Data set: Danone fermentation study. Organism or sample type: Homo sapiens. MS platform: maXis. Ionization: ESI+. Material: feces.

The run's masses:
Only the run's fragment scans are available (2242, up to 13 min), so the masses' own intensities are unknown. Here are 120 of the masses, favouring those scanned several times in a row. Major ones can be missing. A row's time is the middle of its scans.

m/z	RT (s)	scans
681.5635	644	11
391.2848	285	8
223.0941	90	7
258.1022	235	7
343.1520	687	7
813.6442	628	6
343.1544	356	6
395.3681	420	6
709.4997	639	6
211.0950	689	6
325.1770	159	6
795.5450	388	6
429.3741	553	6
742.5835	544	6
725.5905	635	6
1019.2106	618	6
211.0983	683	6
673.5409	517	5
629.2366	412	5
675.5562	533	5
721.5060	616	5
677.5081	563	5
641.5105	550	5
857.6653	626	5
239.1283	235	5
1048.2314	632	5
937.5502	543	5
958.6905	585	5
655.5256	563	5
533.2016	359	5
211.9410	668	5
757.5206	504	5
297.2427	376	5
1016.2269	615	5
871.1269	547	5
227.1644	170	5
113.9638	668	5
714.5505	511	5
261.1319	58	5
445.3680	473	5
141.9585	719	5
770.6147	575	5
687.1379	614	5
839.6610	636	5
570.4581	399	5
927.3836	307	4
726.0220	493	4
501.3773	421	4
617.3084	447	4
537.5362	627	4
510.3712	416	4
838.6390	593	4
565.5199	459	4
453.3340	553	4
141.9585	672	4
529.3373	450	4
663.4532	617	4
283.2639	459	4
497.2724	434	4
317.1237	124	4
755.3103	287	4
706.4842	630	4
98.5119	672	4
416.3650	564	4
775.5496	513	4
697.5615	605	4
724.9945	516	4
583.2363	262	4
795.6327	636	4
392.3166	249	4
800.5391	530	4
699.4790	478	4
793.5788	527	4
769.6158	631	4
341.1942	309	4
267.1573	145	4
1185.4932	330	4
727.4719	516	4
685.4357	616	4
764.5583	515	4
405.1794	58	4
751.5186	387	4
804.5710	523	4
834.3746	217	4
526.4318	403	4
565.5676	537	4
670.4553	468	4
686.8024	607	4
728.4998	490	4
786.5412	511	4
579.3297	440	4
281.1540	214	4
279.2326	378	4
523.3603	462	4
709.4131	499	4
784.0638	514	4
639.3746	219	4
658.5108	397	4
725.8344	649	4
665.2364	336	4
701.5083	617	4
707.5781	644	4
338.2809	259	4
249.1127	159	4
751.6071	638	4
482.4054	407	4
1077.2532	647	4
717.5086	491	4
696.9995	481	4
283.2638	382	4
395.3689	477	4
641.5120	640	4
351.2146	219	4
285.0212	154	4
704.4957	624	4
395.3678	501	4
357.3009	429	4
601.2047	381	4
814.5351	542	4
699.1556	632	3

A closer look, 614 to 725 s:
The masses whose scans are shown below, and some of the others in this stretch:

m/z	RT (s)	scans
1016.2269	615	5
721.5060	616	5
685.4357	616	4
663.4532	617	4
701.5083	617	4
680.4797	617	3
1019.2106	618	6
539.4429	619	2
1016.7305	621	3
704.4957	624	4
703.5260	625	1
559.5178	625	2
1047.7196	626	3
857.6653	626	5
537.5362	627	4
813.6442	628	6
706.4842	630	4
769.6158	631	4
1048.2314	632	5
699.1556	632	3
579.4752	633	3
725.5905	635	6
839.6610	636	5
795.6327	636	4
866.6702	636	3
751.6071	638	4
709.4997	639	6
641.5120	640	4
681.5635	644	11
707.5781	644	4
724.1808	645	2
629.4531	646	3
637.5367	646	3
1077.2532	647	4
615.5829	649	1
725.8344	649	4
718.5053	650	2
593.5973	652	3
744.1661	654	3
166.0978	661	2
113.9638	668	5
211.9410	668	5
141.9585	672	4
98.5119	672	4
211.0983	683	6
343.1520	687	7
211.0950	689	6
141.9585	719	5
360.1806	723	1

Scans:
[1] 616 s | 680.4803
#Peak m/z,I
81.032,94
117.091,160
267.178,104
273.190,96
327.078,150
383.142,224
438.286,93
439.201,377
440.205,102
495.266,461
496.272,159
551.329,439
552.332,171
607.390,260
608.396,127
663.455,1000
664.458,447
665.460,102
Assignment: Likely Tris(2,4-di-tert-butylphenyl)phosphate, CC(C)(C)c1ccc(OP(=O)(Oc2ccc(C(C)(C)C)cc2C(C)(C)C)Oc2ccc(C(C)(C)C)cc2C(C)(C)C)c(C(C)(C)C)c1 (C42H63O4P, [M+NH4]+).
Fragment ions:
327.078 = C18H16O4P+
383.142 = C22H24O4P+
439.201 = C26H32O4P+
495.266 = C30H40O4P+ (C12H27N lost)
551.329 = C34H48O4P+ (C8H19N lost)
607.390 = C38H56O4P+ (C4H11N lost)
663.455 = C42H64O4P+ (NH3 lost)
Structure candidates for C42H63O4P [M+NH4]+, most likely first:
73% Tris(2,4-di-tert-butylphenyl)phosphate, CC(C)(C)c1ccc(OP(=O)(Oc2ccc(C(C)(C)C)cc2C(C)(C)C)Oc2ccc(C(C)(C)C)cc2C(C)(C)C)c(C(C)(C)C)c1
27% other

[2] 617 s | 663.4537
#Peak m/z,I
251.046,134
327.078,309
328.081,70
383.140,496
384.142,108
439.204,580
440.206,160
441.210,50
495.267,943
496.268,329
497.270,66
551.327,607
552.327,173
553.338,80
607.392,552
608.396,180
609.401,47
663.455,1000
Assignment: Elutes with scan 1, and the two masses fit one molecule, C42H63O4P, as [M+NH4]+ there and [M+H]+ here. Neutral formula C42H63O4P ([M+H]+); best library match Tris(2,4-di-tert-butylphenyl)phosphate, SMILES CC(C)(C)c1ccc(OP(=O)(Oc2ccc(C(C)(C)C)cc2C(C)(C)C)Oc2ccc(C(C)(C)C)cc2C(C)(C)C)c(C(C)(C)C)c1.
Fragment ions:
327.078 = C18H16O4P+
383.140 = C22H24O4P+
439.204 = C26H32O4P+
495.267 = C30H40O4P+ (C12H24 lost)
551.327 = C34H48O4P+ (C8H16 lost)
607.392 = C38H56O4P+ (C4H8 lost)
663.455 = C42H64O4P+ (precursor)

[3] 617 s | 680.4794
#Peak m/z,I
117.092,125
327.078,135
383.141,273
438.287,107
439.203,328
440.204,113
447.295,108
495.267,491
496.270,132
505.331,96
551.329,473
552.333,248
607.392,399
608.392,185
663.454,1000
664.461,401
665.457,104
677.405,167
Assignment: Likely Tris(2,4-di-tert-butylphenyl)phosphate, CC(C)(C)c1ccc(OP(=O)(Oc2ccc(C(C)(C)C)cc2C(C)(C)C)Oc2ccc(C(C)(C)C)cc2C(C)(C)C)c(C(C)(C)C)c1 (C42H63O4P, [M+NH4]+).
Fragment ions:
327.078 = C18H16O4P+
383.141 = C22H24O4P+
439.203 = C26H32O4P+
495.267 = C30H40O4P+ (C12H27N lost)
551.329 = C34H48O4P+ (C8H19N lost)
607.392 = C38H56O4P+ (C4H11N lost)
663.454 = C42H64O4P+ (NH3 lost)
664.461 = C42H65O4P+•
Structure candidates for C42H63O4P [M+NH4]+, most likely first:
79% Tris(2,4-di-tert-butylphenyl)phosphate, CC(C)(C)c1ccc(OP(=O)(Oc2ccc(C(C)(C)C)cc2C(C)(C)C)Oc2ccc(C(C)(C)C)cc2C(C)(C)C)c(C(C)(C)C)c1
21% other

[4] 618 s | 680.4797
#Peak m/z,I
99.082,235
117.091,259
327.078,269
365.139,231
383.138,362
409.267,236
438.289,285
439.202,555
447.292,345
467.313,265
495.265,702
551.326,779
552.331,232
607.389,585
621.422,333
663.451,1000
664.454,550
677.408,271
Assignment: Ion formula probably C42H67NO4P+.

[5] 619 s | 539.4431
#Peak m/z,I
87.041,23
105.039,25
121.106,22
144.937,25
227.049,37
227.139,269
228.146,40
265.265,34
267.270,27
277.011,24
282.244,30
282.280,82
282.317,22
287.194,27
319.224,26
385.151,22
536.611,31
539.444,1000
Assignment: Tentative formulas, best first: C31H59N2O5+ 0.22. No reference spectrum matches.

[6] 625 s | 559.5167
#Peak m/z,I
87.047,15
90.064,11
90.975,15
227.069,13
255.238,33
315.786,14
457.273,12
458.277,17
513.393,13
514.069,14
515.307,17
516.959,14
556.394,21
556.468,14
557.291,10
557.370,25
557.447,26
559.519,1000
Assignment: Ion formula probably C34H68N2NaO2+. This ion alone may not settle the call.

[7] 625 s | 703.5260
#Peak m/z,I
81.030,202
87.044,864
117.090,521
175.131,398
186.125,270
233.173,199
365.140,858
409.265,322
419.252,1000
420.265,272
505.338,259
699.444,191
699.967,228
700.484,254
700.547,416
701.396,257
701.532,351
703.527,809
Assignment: Ion formula probably C44H72NaO5+. This ion alone may not settle the call.

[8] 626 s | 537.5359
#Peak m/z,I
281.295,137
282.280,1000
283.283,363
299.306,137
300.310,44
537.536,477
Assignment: Tentatively N-[2-(hexadecanoylamino)ethyl]hexadecanamide, CCCCCCCCCCCCCCCC(=O)NCCNC(=O)CCCCCCCCCCCCCCC or a related isomer (C34H68N2O2, [M+H]+). This scan alone may not settle the call.
Fragment ions:
281.295 = C18H37N2+
282.280 = C18H36NO+
299.306 = C18H39N2O+
537.536 = C34H69N2O2+ (precursor)

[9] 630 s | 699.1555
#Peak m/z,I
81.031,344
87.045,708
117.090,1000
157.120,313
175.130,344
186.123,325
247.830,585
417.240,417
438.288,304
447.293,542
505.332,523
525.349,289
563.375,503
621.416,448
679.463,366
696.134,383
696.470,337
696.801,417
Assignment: Fragments with one fitting formula: 87.045 C4H7O2+. Formula: undetermined. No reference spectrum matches.

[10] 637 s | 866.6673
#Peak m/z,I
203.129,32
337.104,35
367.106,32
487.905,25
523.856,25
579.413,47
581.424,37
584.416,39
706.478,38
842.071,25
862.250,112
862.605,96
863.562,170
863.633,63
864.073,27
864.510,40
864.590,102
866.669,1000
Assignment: Ion formula probably C48H93NNaO10+. This ion alone may not settle the call.

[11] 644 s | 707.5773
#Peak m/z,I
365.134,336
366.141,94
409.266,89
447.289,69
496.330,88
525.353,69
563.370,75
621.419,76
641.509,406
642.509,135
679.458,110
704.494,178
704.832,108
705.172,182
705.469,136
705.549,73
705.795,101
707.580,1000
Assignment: Formula: undetermined. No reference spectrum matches.

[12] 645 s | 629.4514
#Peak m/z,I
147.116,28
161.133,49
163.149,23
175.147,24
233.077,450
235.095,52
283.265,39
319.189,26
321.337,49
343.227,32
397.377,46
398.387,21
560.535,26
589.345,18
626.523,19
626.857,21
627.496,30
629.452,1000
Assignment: Ion formula probably C37H61N2O6+. This scan alone may not settle the call.
Fragment ions:
147.116 = C11H15+
161.133 = C12H17+
163.149 = C12H19+
233.077 = C8H13N2O6+
343.227 = C22H31O3+
397.377 = C24H49N2O2+
629.452 = C37H61N2O6+ (precursor)

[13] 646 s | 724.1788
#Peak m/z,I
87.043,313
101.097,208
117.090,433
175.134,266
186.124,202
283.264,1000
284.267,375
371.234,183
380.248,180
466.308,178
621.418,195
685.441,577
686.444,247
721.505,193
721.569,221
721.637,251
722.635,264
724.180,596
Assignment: Fragments with one fitting formula: 101.097 C6H13O+, 87.043 C4H7O2+. Formula: undetermined. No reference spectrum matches.

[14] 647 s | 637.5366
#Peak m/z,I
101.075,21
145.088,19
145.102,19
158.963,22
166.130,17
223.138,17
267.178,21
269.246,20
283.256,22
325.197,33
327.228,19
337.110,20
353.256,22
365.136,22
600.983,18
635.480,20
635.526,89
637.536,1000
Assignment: Likely inorganic or metal-containing ion. This scan alone may not settle the call.

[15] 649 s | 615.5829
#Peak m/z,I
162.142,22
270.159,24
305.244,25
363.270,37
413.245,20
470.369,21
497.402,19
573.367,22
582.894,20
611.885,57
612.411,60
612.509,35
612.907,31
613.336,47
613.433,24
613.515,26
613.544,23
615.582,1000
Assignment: Ion formula probably C38H76N2NaO2+. This ion alone may not settle the call.

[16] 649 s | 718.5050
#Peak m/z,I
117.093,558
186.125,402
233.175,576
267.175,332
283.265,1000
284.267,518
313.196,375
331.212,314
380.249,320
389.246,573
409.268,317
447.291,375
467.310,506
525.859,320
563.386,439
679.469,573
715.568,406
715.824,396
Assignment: Formula: undetermined. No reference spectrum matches.

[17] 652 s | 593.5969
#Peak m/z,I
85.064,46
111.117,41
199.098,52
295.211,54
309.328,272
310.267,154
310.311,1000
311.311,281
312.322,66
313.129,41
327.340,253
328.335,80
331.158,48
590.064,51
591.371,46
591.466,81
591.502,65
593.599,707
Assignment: Tentatively CCCCCCCCCCCCCCCCCC(=O)NCCNC(=O)CCCCCCCCCCCCCCCCC or a related isomer (C38H76N2O2, [M+H]+). This scan alone may not settle the call.
Fragment ions:
111.117 = C8H15+
309.328 = C20H41N2+
310.311 = C20H40NO+
593.599 = C38H77N2O2+ (precursor)

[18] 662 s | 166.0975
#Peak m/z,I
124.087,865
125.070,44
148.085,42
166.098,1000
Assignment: Ion C8H12N3O+, likely [M+H]+ of C8H11N3O; structure open. Likely class: Organonitrogen compounds.
Fragment ions:
124.087 = C6H10N3+ (C2H2O lost)
125.070 = C6H9N2O+ (C2H3N lost)
166.098 = C8H12N3O+ (precursor)
Structure candidates for C8H11N3O [M+H]+, most likely first:
5% N-(4,6-dimethylpyrimidin-2-yl)acetamide, CC(=O)Nc1nc(C)cc(C)n1
5% N-(2,5-dimethylpyrimidin-4-yl)acetamide, CC(=O)Nc1nc(C)ncc1C (in silico)
90% other

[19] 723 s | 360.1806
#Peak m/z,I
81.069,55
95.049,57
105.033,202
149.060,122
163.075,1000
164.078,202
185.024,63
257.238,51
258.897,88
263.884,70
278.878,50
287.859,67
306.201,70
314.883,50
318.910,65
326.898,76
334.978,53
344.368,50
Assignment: Ion formula C20H26NO5+; adduct and structure open.
Fragment ions:
81.069 = C6H9+
95.049 = C6H7O+
105.033 = C7H5O+
149.060 = C9H9O2+
163.075 = C10H11O2+ (C10H15NO3 lost)

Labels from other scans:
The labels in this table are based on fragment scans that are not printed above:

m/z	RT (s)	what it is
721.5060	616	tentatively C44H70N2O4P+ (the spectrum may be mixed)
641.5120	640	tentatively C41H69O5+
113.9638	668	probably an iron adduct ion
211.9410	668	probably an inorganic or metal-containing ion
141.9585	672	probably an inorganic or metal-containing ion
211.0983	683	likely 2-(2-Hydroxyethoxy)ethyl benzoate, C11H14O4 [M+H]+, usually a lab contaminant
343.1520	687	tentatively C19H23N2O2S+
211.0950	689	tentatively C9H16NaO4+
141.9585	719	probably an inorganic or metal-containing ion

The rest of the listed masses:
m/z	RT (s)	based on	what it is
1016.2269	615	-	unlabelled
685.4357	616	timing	probably [M+Na]+ of the molecule that gives 663.4532 (putatively Tris(2,4-di-tert-butylphenyl)phosphate), usually a lab contaminant
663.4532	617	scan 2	putatively Tris(2,4-di-tert-butylphenyl)phosphate, C42H63O4P [M+H]+, usually a lab contaminant
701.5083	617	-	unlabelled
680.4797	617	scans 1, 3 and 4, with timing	probably [M+NH4]+ of the molecule that gives 663.4532 (putatively Tris(2,4-di-tert-butylphenyl)phosphate), usually a lab contaminant
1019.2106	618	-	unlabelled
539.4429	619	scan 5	unlabelled
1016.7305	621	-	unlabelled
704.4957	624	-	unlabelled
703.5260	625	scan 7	tentatively C44H72NaO5+
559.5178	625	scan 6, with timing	probably [M+Na]+ of the molecule that gives 537.5362 (tentatively N-[2-(hexadecanoylamino)ethyl]hexadecanamide or an isomer), usually a lab contaminant
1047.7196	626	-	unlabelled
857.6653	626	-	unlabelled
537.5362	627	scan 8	tentatively N-[2-(hexadecanoylamino)ethyl]hexadecanamide or an isomer, C34H68N2O2 [M+H]+, usually a lab contaminant
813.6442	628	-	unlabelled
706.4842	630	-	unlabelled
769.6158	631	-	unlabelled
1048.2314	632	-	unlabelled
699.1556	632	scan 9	unlabelled
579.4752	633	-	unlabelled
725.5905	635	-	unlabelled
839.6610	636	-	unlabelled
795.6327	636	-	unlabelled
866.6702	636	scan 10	tentatively C48H93NNaO10+
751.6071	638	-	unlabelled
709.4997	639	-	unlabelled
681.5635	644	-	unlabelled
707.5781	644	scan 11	unlabelled
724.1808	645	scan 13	unlabelled
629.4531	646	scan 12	tentatively C37H61N2O6+
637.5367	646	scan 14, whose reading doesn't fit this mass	unlabelled
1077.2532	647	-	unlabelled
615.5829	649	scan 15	tentatively C38H76N2NaO2+
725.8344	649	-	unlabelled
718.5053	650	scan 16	unlabelled
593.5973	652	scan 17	tentatively CCCCCCCCCCCCCCCCCC(=O)NCCNC(=O)CCCCCCCCCCCCCCCCC or an isomer, C38H76N2O2 [M+H]+, usually a lab contaminant
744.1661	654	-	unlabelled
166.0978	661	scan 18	probably C8H11N3O [M+H]+
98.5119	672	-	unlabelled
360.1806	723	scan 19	C20H26NO5+

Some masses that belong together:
- At 617 s, 3 masses probably come from one molecule, putatively Tris(2,4-di-tert-butylphenyl)phosphate (C42H63O4P), usually a lab contaminant: 663.4532 [M+H]+, 685.4357 [M+Na]+ and 680.4797 [M+NH4]+.
- At 627 s, 2 masses probably come from one molecule, tentatively N-[2-(hexadecanoylamino)ethyl]hexadecanamide or an isomer (C34H68N2O2), usually a lab contaminant: 537.5362 [M+H]+ and 559.5178 [M+Na]+.